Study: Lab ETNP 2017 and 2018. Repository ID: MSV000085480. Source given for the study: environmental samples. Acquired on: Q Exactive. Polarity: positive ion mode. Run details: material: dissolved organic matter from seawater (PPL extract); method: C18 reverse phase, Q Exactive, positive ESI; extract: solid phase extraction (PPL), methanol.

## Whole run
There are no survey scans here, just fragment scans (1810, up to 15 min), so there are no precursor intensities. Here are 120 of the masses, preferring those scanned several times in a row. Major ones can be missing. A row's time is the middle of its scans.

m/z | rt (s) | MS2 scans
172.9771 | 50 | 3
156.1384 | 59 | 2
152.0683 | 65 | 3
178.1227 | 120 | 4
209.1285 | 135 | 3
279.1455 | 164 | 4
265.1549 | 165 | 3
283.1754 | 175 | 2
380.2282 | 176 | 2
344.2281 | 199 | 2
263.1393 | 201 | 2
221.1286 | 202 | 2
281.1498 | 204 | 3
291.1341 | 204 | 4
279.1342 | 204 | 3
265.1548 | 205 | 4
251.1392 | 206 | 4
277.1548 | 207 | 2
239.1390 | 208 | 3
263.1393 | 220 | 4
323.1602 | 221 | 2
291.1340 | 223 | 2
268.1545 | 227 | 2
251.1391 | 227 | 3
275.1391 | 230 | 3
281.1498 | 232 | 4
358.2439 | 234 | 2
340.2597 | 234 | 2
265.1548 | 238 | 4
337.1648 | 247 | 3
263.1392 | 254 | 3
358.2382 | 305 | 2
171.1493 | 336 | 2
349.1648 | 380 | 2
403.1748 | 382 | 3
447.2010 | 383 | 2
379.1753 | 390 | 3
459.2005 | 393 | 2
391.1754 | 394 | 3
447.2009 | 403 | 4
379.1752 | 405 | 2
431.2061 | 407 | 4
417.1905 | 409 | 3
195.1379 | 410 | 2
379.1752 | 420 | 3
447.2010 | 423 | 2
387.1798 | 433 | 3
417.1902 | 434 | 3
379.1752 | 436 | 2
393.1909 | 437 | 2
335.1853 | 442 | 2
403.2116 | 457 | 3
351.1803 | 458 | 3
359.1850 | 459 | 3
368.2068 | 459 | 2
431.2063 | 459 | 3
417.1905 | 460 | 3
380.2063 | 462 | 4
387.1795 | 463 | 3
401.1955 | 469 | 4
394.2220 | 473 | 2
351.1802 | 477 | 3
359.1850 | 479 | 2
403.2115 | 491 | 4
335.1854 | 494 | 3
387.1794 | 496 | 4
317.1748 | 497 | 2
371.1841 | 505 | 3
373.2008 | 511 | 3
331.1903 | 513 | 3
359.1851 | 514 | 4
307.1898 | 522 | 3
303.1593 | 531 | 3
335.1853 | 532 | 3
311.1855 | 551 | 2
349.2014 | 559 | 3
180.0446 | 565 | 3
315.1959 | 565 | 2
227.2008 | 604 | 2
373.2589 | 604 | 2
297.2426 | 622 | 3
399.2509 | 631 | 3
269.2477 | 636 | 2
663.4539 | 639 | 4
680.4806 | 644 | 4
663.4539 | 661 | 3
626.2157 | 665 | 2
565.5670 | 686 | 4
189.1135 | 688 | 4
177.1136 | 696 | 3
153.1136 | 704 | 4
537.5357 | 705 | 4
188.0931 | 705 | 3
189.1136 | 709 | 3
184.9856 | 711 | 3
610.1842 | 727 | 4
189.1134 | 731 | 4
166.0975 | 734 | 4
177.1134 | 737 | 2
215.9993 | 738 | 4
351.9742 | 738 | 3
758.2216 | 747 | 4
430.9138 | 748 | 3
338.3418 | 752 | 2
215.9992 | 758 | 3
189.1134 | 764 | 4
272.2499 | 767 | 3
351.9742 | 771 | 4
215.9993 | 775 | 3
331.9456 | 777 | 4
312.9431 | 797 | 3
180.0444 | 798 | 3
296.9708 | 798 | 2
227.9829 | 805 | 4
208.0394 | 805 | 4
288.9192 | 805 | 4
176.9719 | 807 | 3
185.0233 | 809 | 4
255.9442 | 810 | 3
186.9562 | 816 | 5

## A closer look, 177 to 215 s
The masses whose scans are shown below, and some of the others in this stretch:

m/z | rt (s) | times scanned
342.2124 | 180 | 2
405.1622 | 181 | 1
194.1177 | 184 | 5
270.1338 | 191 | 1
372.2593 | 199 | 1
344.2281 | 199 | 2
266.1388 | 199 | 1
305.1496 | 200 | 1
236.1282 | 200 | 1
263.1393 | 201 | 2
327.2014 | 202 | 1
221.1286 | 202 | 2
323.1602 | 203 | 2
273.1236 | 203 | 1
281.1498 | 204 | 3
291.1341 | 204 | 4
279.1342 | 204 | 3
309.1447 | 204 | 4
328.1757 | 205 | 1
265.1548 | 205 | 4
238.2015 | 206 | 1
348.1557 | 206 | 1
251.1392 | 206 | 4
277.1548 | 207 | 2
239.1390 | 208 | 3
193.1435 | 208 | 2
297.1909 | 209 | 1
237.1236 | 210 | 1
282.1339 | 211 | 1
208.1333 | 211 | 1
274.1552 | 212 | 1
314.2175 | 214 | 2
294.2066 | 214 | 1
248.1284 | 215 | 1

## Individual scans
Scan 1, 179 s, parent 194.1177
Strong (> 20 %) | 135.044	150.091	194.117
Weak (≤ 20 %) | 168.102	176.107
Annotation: Composition C11H16NO2+; not identified further. Estimated probability 0.98.
Peaks:
  135.044 = C8H7O2+ (C3H9N lost)
  150.091 = C9H12NO+ (C2H4O lost)
  168.102 = C9H14NO2+ (C2H2 lost)
  176.107 = C11H14NO+ (H2O lost)
  194.117 = precursor

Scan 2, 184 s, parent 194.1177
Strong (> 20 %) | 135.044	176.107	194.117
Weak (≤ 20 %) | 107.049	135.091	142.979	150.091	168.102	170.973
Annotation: C11H16NO2+; most likely C11H15NO2 as [M+H]+. No structure assigned. Estimated probability 0.83.
Structure candidates for C11H15NO2 [M+H]+, most likely first:
  0.13 2-phenyl-2-(propylamino)acetic acid, CCCNC(C(=O)O)c1ccccc1
  0.07 2-phenyl-2-(trimethylazaniumyl)acetate, C[N+](C)(C)C(C(=O)[O-])c1ccccc1
  0.80 not listed
Peaks:
  107.049 = C7H7O+ (C4H9NO lost)
  135.044 = C8H7O2+ (C3H9N lost)
  150.091 = C9H12NO+ (C2H4O lost)
  168.102 = C9H14NO2+ (C2H2 lost)
  176.107 = C11H14NO+ (H2O lost)
  194.117 = precursor

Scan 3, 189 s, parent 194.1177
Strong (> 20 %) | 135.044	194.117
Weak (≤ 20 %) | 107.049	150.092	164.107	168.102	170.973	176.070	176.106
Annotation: Composition C11H16NO2+; not identified further. Estimated probability 1.00.
Structure candidates, most likely first:
  0.14 isoproterenol, CC(C)NCC(O)c1ccc(O)c(O)c1 as [M+H-H2O]+
  0.06 2-phenyl-2-(propan-2-ylamino)acetic acid, CC(C)NC(C(=O)O)c1ccccc1 as [M+H]+
  0.05 (4-carboxyphenyl)methyl-trimethylazanium, C[N+](C)(C)Cc1ccc(C(=O)O)cc1 as [M]+
  0.04 2-phenyl-2-(propylamino)acetic acid, CCCNC(C(=O)O)c1ccccc1 as [M+H]+
  0.71 not listed
Peaks:
  107.049 = C7H7O+ (C4H9NO lost)
  135.044 = C8H7O2+ (C3H9N lost)
  150.092 = C9H12NO+ (C2H4O lost)
  164.107 = C10H14NO+ (CH2O lost)
  168.102 = C9H14NO2+ (C2H2 lost)
  176.106 = C11H14NO+ (H2O lost)
  194.117 = precursor

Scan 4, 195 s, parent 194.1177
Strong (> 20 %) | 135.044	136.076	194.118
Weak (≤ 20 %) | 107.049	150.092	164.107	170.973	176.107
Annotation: Composition C11H16NO2+; not identified further. Estimated probability 0.96.
Peaks:
  107.049 = C7H7O+ (C4H9NO lost)
  135.044 = C8H7O2+ (C3H9N lost)
  136.076 = C8H10NO+ (C3H6O lost)
  150.092 = C9H12NO+ (C2H4O lost)
  164.107 = C10H14NO+ (CH2O lost)
  176.107 = C11H14NO+ (H2O lost)
  194.118 = precursor

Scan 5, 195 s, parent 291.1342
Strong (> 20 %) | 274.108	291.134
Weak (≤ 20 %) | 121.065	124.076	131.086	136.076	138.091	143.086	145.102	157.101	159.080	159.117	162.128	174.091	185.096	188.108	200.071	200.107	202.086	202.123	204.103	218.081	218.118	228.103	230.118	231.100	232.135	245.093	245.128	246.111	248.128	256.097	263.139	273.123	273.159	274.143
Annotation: Composition C15H19N2O4+; not identified further. Estimated probability 1.00.
Peaks:
  121.065 = C8H9O+
  124.076 = C7H10NO+
  131.086 = C10H11+
  136.076 = C8H10NO+
  138.091 = C8H12NO+
  143.086 = C11H11+
  145.102 = C11H13+
  157.101 = C12H13+
  159.080 = C11H11O+
  159.117 = C12H15+
  162.128 = C11H16N+
  174.091 = C11H12NO+
  185.096 = C13H13O+
  188.108 = C12H14NO+
  200.071 = C12H10NO2+ (C3H9NO2 lost)
  200.107 = C13H14NO+ (C2H5NO3 lost)
  202.086 = C12H12NO2+ (C3H7NO2 lost)
  202.123 = C13H16NO+ (C2H3NO3 lost)
  204.103 = C12H14NO2+ (C3H5NO2 lost)
  218.081 = C12H12NO3+ (C3H7NO lost)
  218.118 = C13H16NO2+ (C2H3NO2 lost)
  228.103 = C14H14NO2+ (CH5NO2 lost)
  230.118 = C14H16NO2+ (CH3NO2 lost)
  245.093 = C13H13N2O3+ (C2H6O lost)
  245.128 = C14H17N2O2+ (CH2O2 lost)
  248.128 = C14H18NO3+ (HNCO lost)
  256.097 = C15H14NO3+ (H2O + NH3 lost)
  263.139 = C14H19N2O3+ (CO lost)
  273.123 = C15H17N2O3+ (H2O lost)
  274.108 = C15H16NO4+ (NH3 lost)
  291.134 = precursor

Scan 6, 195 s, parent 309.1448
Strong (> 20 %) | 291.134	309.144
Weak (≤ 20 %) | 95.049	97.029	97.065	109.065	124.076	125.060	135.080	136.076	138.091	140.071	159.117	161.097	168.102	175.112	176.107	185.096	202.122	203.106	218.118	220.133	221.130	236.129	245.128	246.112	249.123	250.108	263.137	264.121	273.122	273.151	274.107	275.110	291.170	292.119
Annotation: Composition C15H21N2O5+; not identified further. Estimated probability 0.99.
Peaks:
  95.049 = C6H7O+
  97.029 = C5H5O2+
  97.065 = C6H9O+
  109.065 = C7H9O+
  124.076 = C7H10NO+
  125.060 = C7H9O2+
  135.080 = C9H11O+
  136.076 = C8H10NO+
  138.091 = C8H12NO+
  140.071 = C7H10NO2+
  159.117 = C12H15+
  161.097 = C11H13O+
  168.102 = C9H14NO2+
  175.112 = C12H15O+
  176.107 = C11H14NO+
  185.096 = C13H13O+
  202.122 = C13H16NO+
  203.106 = C13H15O2+
  218.118 = C13H16NO2+ (C2H5NO3 lost)
  220.133 = C13H18NO2+ (C2H3NO3 lost)
  236.129 = C13H18NO3+ (C2H3NO2 lost)
  245.128 = C14H17N2O2+ (CH2O2 + H2O lost)
  246.112 = C14H16NO3+ (CH5NO2 lost)
  249.123 = C13H17N2O3+ (C2H4O2 lost)
  250.108 = C13H16NO4+ (C2H5NO lost)
  273.122 = C15H17N2O3+ (2 H2O lost)
  274.107 = C15H16NO4+ (H2O + NH3 lost)
  291.134 = C15H19N2O4+ (H2O lost)
  292.119 = C15H18NO5+ (NH3 lost)
  309.144 = precursor

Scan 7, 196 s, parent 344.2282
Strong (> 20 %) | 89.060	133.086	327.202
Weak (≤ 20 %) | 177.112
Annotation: C14H30O8, seen as [M+NH4]+; assigned to heptaethylene glycol, OCCOCCOCCOCCOCCOCCOCCO. Estimated probability 0.96. Likely class: Organooxygen compounds.
Structure candidates for C14H30O8 [M+NH4]+, most likely first:
  0.96 heptaethylene glycol, OCCOCCOCCOCCOCCOCCOCCO
  0.04 not listed
Peaks:
  89.060 = C4H9O2+ from *CCOCCO
  133.086 = C6H13O3+ from *CCOCCOCCO
  177.112 = C8H17O4+ from *CCOCCOCCOCCO
  327.202 = C14H31O8+ (NH3 lost)

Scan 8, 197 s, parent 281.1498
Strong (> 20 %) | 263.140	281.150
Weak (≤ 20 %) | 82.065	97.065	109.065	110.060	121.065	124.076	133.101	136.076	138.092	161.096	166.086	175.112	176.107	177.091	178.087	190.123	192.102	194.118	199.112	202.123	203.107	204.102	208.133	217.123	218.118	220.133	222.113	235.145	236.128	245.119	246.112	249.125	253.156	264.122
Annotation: Ion formula probably C14H21N2O4+. Estimated probability 0.89.
Peaks:
  82.065 = C5H8N+
  97.065 = C6H9O+
  109.065 = C7H9O+
  110.060 = C6H8NO+
  121.065 = C8H9O+
  124.076 = C7H10NO+
  133.101 = C10H13+
  136.076 = C8H10NO+
  138.092 = C8H12NO+
  161.096 = C11H13O+
  166.086 = C9H12NO2+
  175.112 = C12H15O+
  176.107 = C11H14NO+
  177.091 = C11H13O2+
  178.087 = C10H12NO2+
  190.123 = C12H16NO+ (C2H5NO3 lost)
  192.102 = C11H14NO2+ (C3H7NO2 lost)
  194.118 = C11H16NO2+ (C3H5NO2 lost)
  202.123 = C13H16NO+ (CH5NO3 lost)
  203.107 = C13H15O2+ (CH6N2O2 lost)
  204.102 = C12H14NO2+ (C2H7NO2 lost)
  208.133 = C12H18NO2+ (C2H3NO2 lost)
  218.118 = C13H16NO2+ (CH5NO2 lost)
  220.133 = C13H18NO2+ (CH3NO2 lost)
  222.113 = C12H16NO3+ (C2H5NO lost)
  235.145 = C13H19N2O2+ (CH2O2 lost)
  236.128 = C13H18NO3+ (CH3NO lost)
  246.112 = C14H16NO3+ (H2O + NH3 lost)
  253.156 = C13H21N2O3+ (CO lost)
  263.140 = C14H19N2O3+ (H2O lost)
  264.122 = C14H18NO4+ (NH3 lost)
  281.150 = precursor

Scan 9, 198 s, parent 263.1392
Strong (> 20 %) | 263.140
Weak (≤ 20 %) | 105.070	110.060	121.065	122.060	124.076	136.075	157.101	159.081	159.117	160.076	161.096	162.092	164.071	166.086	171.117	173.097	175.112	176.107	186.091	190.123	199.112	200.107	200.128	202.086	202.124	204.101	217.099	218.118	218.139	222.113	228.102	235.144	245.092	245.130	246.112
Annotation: Composition C14H19N2O3+; not identified further. Estimated probability 0.99.
Peaks:
  105.070 = C8H9+
  110.060 = C6H8NO+
  121.065 = C8H9O+
  122.060 = C7H8NO+
  124.076 = C7H10NO+
  136.075 = C8H10NO+
  157.101 = C12H13+
  159.081 = C11H11O+
  159.117 = C12H15+
  160.076 = C10H10NO+
  161.096 = C11H13O+
  162.092 = C10H12NO+
  164.071 = C9H10NO2+ (C5H9NO lost)
  166.086 = C9H12NO2+ (C5H7NO lost)
  171.117 = C13H15+ (CH4N2O3 lost)
  173.097 = C12H13O+ (C2H6N2O2 lost)
  175.112 = C12H15O+ (C2H4N2O2 lost)
  176.107 = C11H14NO+ (C3H5NO2 lost)
  186.091 = C12H12NO+ (C2H7NO2 lost)
  190.123 = C12H16NO+ (C2H3NO2 lost)
  200.107 = C13H14NO+ (CH5NO2 lost)
  202.086 = C12H12NO2+ (C2H7NO lost)
  202.124 = C13H16NO+ (CH3NO2 lost)
  204.101 = C12H14NO2+ (C2H5NO lost)
  218.118 = C13H16NO2+ (CH3NO lost)
  222.113 = C12H16NO3+ (C2H3N lost)
  228.102 = C14H14NO2+ (H2O + NH3 lost)
  235.144 = C13H19N2O2+ (CO lost)
  246.112 = C14H16NO3+ (NH3 lost)
  263.140 = precursor

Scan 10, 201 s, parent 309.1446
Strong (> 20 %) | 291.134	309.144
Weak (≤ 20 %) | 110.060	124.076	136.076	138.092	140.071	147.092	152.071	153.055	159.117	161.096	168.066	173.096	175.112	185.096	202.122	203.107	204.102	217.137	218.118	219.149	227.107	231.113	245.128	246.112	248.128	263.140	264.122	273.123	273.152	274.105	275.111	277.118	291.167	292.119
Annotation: Composition C15H21N2O5+; not identified further. Estimated probability 0.99.
Peaks:
  110.060 = C6H8NO+
  124.076 = C7H10NO+
  136.076 = C8H10NO+
  138.092 = C8H12NO+
  140.071 = C7H10NO2+
  147.092 = C9H11N2+
  152.071 = C8H10NO2+
  153.055 = C8H9O3+
  159.117 = C12H15+
  161.096 = C11H13O+
  168.066 = C8H10NO3+
  173.096 = C12H13O+
  175.112 = C12H15O+
  185.096 = C13H13O+
  202.122 = C13H16NO+
  203.107 = C13H15O2+
  204.102 = C12H14NO2+
  218.118 = C13H16NO2+ (C2H5NO3 lost)
  219.149 = C13H19N2O+ (C2H2O4 lost)
  231.113 = C13H15N2O2+ (C2H6O3 lost)
  245.128 = C14H17N2O2+ (CH2O2 + H2O lost)
  246.112 = C14H16NO3+ (CH5NO2 lost)
  248.128 = C14H18NO3+ (CH3NO2 lost)
  263.140 = C14H19N2O3+ (CH2O2 lost)
  273.123 = C15H17N2O3+ (2 H2O lost)
  277.118 = C14H17N2O4+ (CH4O lost)
  291.134 = C15H19N2O4+ (H2O lost)
  292.119 = C15H18NO5+ (NH3 lost)
  309.144 = precursor

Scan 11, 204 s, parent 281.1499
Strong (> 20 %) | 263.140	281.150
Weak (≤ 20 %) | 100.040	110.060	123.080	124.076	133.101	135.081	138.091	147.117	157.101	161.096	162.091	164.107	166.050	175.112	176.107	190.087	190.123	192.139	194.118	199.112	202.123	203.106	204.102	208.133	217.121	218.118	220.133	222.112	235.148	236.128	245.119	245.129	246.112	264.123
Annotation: Ion formula probably C14H21N2O4+. Estimated probability 0.89.
Peaks:
  100.040 = C4H6NO2+
  110.060 = C6H8NO+
  123.080 = C8H11O+
  124.076 = C7H10NO+
  133.101 = C10H13+
  135.081 = C9H11O+
  138.091 = C8H12NO+
  147.117 = C11H15+
  157.101 = C12H13+
  161.096 = C11H13O+
  162.091 = C10H12NO+
  164.107 = C10H14NO+
  166.050 = C8H8NO3+
  175.112 = C12H15O+
  176.107 = C11H14NO+
  190.087 = C11H12NO2+ (C3H9NO2 lost)
  190.123 = C12H16NO+ (C2H5NO3 lost)
  192.139 = C12H18NO+ (C2H3NO3 lost)
  194.118 = C11H16NO2+ (C3H5NO2 lost)
  202.123 = C13H16NO+ (CH5NO3 lost)
  203.106 = C13H15O2+ (CH6N2O2 lost)
  204.102 = C12H14NO2+ (C2H7NO2 lost)
  208.133 = C12H18NO2+ (C2H3NO2 lost)
  218.118 = C13H16NO2+ (CH5NO2 lost)
  220.133 = C13H18NO2+ (CH3NO2 lost)
  222.112 = C12H16NO3+ (C2H5NO lost)
  236.128 = C13H18NO3+ (CH3NO lost)
  245.129 = C14H17N2O2+ (2 H2O lost)
  246.112 = C14H16NO3+ (H2O + NH3 lost)
  263.140 = C14H19N2O3+ (H2O lost)
  264.123 = C14H18NO4+ (NH3 lost)
  281.150 = precursor

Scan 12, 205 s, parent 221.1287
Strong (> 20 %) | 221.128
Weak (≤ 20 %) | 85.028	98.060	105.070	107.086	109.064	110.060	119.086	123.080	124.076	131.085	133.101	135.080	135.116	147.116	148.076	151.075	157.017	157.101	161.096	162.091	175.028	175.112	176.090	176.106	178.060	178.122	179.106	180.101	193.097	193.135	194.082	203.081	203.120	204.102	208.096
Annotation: Composition C12H17N2O2+; not identified further. Estimated probability 0.99.
Peaks:
  85.028 = C4H5O2+
  98.060 = C5H8NO+
  105.070 = C8H9+
  107.086 = C8H11+
  109.064 = C7H9O+
  110.060 = C6H8NO+
  119.086 = C9H11+
  123.080 = C8H11O+ (C4H6N2O lost)
  124.076 = C7H10NO+ (C5H7NO lost)
  131.085 = C10H11+ (C2H6N2O2 lost)
  133.101 = C10H13+ (C2H4N2O2 lost)
  135.080 = C9H11O+ (C3H6N2O lost)
  135.116 = C10H15+ (C2H2N2O2 lost)
  147.116 = C11H15+ (CH2N2O2 lost)
  148.076 = C9H10NO+ (C3H7NO lost)
  151.075 = C9H11O2+ (C3H6N2 lost)
  161.096 = C11H13O+ (CH4N2O lost)
  162.091 = C10H12NO+ (C2H5NO lost)
  176.106 = C11H14NO+ (CH3NO lost)
  178.122 = C11H16NO+ (HNCO lost)
  179.106 = C11H15O2+ (CH2N2 lost)
  180.101 = C10H14NO2+ (C2H3N lost)
  193.097 = C10H13N2O2+ (C2H4 lost)
  204.102 = C12H14NO2+ (NH3 lost)
  221.128 = precursor

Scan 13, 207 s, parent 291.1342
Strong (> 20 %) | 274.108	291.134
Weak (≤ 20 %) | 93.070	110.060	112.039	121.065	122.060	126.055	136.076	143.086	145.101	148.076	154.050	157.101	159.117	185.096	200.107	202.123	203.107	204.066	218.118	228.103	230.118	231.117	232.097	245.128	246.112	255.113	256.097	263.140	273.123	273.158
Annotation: Composition C15H19N2O4+; not identified further. Estimated probability 1.00.
Peaks:
  93.070 = C7H9+
  110.060 = C6H8NO+
  112.039 = C5H6NO2+
  121.065 = C8H9O+
  122.060 = C7H8NO+
  126.055 = C6H8NO2+
  136.076 = C8H10NO+
  143.086 = C11H11+
  145.101 = C11H13+
  148.076 = C9H10NO+
  154.050 = C7H8NO3+
  157.101 = C12H13+
  159.117 = C12H15+
  185.096 = C13H13O+
  200.107 = C13H14NO+ (C2H5NO3 lost)
  202.123 = C13H16NO+ (C2H3NO3 lost)
  203.107 = C13H15O2+ (C2H4N2O2 lost)
  204.066 = C11H10NO3+ (C4H9NO lost)
  218.118 = C13H16NO2+ (C2H3NO2 lost)
  228.103 = C14H14NO2+ (CH5NO2 lost)
  230.118 = C14H16NO2+ (CH3NO2 lost)
  232.097 = C13H14NO3+ (C2H5NO lost)
  245.128 = C14H17N2O2+ (CH2O2 lost)
  246.112 = C14H16NO3+ (CH3NO lost)
  255.113 = C15H15N2O2+ (2 H2O lost)
  256.097 = C15H14NO3+ (H2O + NH3 lost)
  263.140 = C14H19N2O3+ (CO lost)
  273.123 = C15H17N2O3+ (H2O lost)
  274.108 = C15H16NO4+ (NH3 lost)
  291.134 = precursor

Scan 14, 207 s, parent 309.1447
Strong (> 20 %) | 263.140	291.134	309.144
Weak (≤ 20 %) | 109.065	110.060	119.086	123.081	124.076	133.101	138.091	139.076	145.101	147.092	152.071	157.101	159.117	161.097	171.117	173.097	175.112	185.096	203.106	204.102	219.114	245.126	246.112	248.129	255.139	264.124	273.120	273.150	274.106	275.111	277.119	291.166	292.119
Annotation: Composition C15H21N2O5+; not identified further. Estimated probability 0.99.
Peaks:
  109.065 = C7H9O+
  110.060 = C6H8NO+
  119.086 = C9H11+
  123.081 = C8H11O+
  124.076 = C7H10NO+
  133.101 = C10H13+
  138.091 = C8H12NO+
  139.076 = C8H11O2+
  145.101 = C11H13+
  147.092 = C9H11N2+
  152.071 = C8H10NO2+
  157.101 = C12H13+
  159.117 = C12H15+
  161.097 = C11H13O+
  171.117 = C13H15+
  173.097 = C12H13O+
  175.112 = C12H15O+
  185.096 = C13H13O+
  204.102 = C12H14NO2+
  246.112 = C14H16NO3+ (CH5NO2 lost)
  248.129 = C14H18NO3+ (CH3NO2 lost)
  263.140 = C14H19N2O3+ (CH2O2 lost)
  264.124 = C14H18NO4+ (CH3NO lost)
  277.119 = C14H17N2O4+ (CH4O lost)
  291.134 = C15H19N2O4+ (H2O lost)
  292.119 = C15H18NO5+ (NH3 lost)
  309.144 = precursor

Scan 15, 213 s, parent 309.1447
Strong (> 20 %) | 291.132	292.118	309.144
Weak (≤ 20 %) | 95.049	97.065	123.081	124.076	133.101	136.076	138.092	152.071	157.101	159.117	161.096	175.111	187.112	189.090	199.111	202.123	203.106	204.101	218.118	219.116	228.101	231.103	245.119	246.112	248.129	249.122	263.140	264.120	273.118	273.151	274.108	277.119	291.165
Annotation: Composition C15H21N2O5+; not identified further. Estimated probability 0.98.
Peaks:
  95.049 = C6H7O+
  97.065 = C6H9O+
  123.081 = C8H11O+
  124.076 = C7H10NO+
  133.101 = C10H13+
  136.076 = C8H10NO+
  138.092 = C8H12NO+
  152.071 = C8H10NO2+
  157.101 = C12H13+
  159.117 = C12H15+
  161.096 = C11H13O+
  175.111 = C12H15O+
  187.112 = C13H15O+
  199.111 = C14H15O+
  202.123 = C13H16NO+
  203.106 = C13H15O2+
  204.101 = C12H14NO2+
  218.118 = C13H16NO2+ (C2H5NO3 lost)
  228.101 = C14H14NO2+
  231.103 = C14H15O3+ (CH6N2O2 lost)
  246.112 = C14H16NO3+ (CH5NO2 lost)
  248.129 = C14H18NO3+ (CH3NO2 lost)
  249.122 = C13H17N2O3+ (C2H4O2 lost)
  263.140 = C14H19N2O3+ (CH2O2 lost)
  274.108 = C15H16NO4+ (H2O + NH3 lost)
  277.119 = C14H17N2O4+ (CH4O lost)
  292.118 = C15H18NO5+ (NH3 lost)
  309.144 = precursor

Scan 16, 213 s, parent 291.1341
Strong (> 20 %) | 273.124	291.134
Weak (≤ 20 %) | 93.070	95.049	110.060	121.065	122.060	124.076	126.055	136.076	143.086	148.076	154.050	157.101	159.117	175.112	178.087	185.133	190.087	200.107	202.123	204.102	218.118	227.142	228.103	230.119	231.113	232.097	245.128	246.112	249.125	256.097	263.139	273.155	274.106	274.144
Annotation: Composition C15H19N2O4+; not identified further. Estimated probability 0.99.
Peaks:
  93.070 = C7H9+
  95.049 = C6H7O+
  110.060 = C6H8NO+
  121.065 = C8H9O+
  122.060 = C7H8NO+
  124.076 = C7H10NO+
  126.055 = C6H8NO2+
  136.076 = C8H10NO+
  143.086 = C11H11+
  148.076 = C9H10NO+
  154.050 = C7H8NO3+
  157.101 = C12H13+
  159.117 = C12H15+
  175.112 = C12H15O+
  178.087 = C10H12NO2+
  185.133 = C14H17+
  190.087 = C11H12NO2+
  200.107 = C13H14NO+ (C2H5NO3 lost)
  202.123 = C13H16NO+ (C2H3NO3 lost)
  204.102 = C12H14NO2+ (C3H5NO2 lost)
  218.118 = C13H16NO2+ (C2H3NO2 lost)
  228.103 = C14H14NO2+ (CH5NO2 lost)
  231.113 = C13H15N2O2+ (C2H4O2 lost)
  232.097 = C13H14NO3+ (C2H5NO lost)
  245.128 = C14H17N2O2+ (CH2O2 lost)
  246.112 = C14H16NO3+ (CH3NO lost)
  249.125 = C13H17N2O3+ (C2H2O lost)
  256.097 = C15H14NO3+ (H2O + NH3 lost)
  263.139 = C14H19N2O3+ (CO lost)
  273.124 = C15H17N2O3+ (H2O lost)
  291.134 = precursor

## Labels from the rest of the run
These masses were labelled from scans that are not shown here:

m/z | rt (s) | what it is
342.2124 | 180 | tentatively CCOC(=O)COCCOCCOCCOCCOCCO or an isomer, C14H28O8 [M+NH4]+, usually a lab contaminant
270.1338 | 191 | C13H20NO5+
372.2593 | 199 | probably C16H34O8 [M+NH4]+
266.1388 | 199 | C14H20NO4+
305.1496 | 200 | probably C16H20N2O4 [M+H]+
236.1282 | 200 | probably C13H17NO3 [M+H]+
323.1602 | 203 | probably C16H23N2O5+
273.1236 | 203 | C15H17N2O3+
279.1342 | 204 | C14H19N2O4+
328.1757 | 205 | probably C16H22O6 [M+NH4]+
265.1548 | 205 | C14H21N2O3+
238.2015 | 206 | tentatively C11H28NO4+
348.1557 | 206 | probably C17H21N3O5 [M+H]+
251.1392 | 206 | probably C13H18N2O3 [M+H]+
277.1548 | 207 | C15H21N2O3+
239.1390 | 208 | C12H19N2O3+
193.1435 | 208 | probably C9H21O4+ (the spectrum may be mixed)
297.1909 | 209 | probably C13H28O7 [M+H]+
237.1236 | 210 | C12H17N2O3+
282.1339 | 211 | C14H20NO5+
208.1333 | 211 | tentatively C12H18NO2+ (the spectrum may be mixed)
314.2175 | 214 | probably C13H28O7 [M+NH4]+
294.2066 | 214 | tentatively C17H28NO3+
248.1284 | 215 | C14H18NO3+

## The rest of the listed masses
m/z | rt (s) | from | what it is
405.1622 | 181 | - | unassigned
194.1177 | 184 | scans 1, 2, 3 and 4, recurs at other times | probably C11H15NO2 [M+H]+ (perhaps background, or a peak's tail)
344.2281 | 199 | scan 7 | heptaethylene glycol, C14H30O8 [M+NH4]+, usually a lab contaminant
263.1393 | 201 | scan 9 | C14H19N2O3+
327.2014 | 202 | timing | probably [M+H]+ of the molecule that gives 344.2281 (heptaethylene glycol), usually a lab contaminant
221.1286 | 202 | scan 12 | C12H17N2O2+
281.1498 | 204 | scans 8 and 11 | tentatively C14H21N2O4+
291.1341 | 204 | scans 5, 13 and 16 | C15H19N2O4+
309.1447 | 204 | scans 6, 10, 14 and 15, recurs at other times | C15H21N2O5+ (perhaps background, or a peak's tail)
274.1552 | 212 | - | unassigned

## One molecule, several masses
- At 199 s, 2 masses probably come from one molecule, heptaethylene glycol (C14H30O8), usually a lab contaminant: 344.2281 [M+NH4]+ and 327.2014 [M+H]+.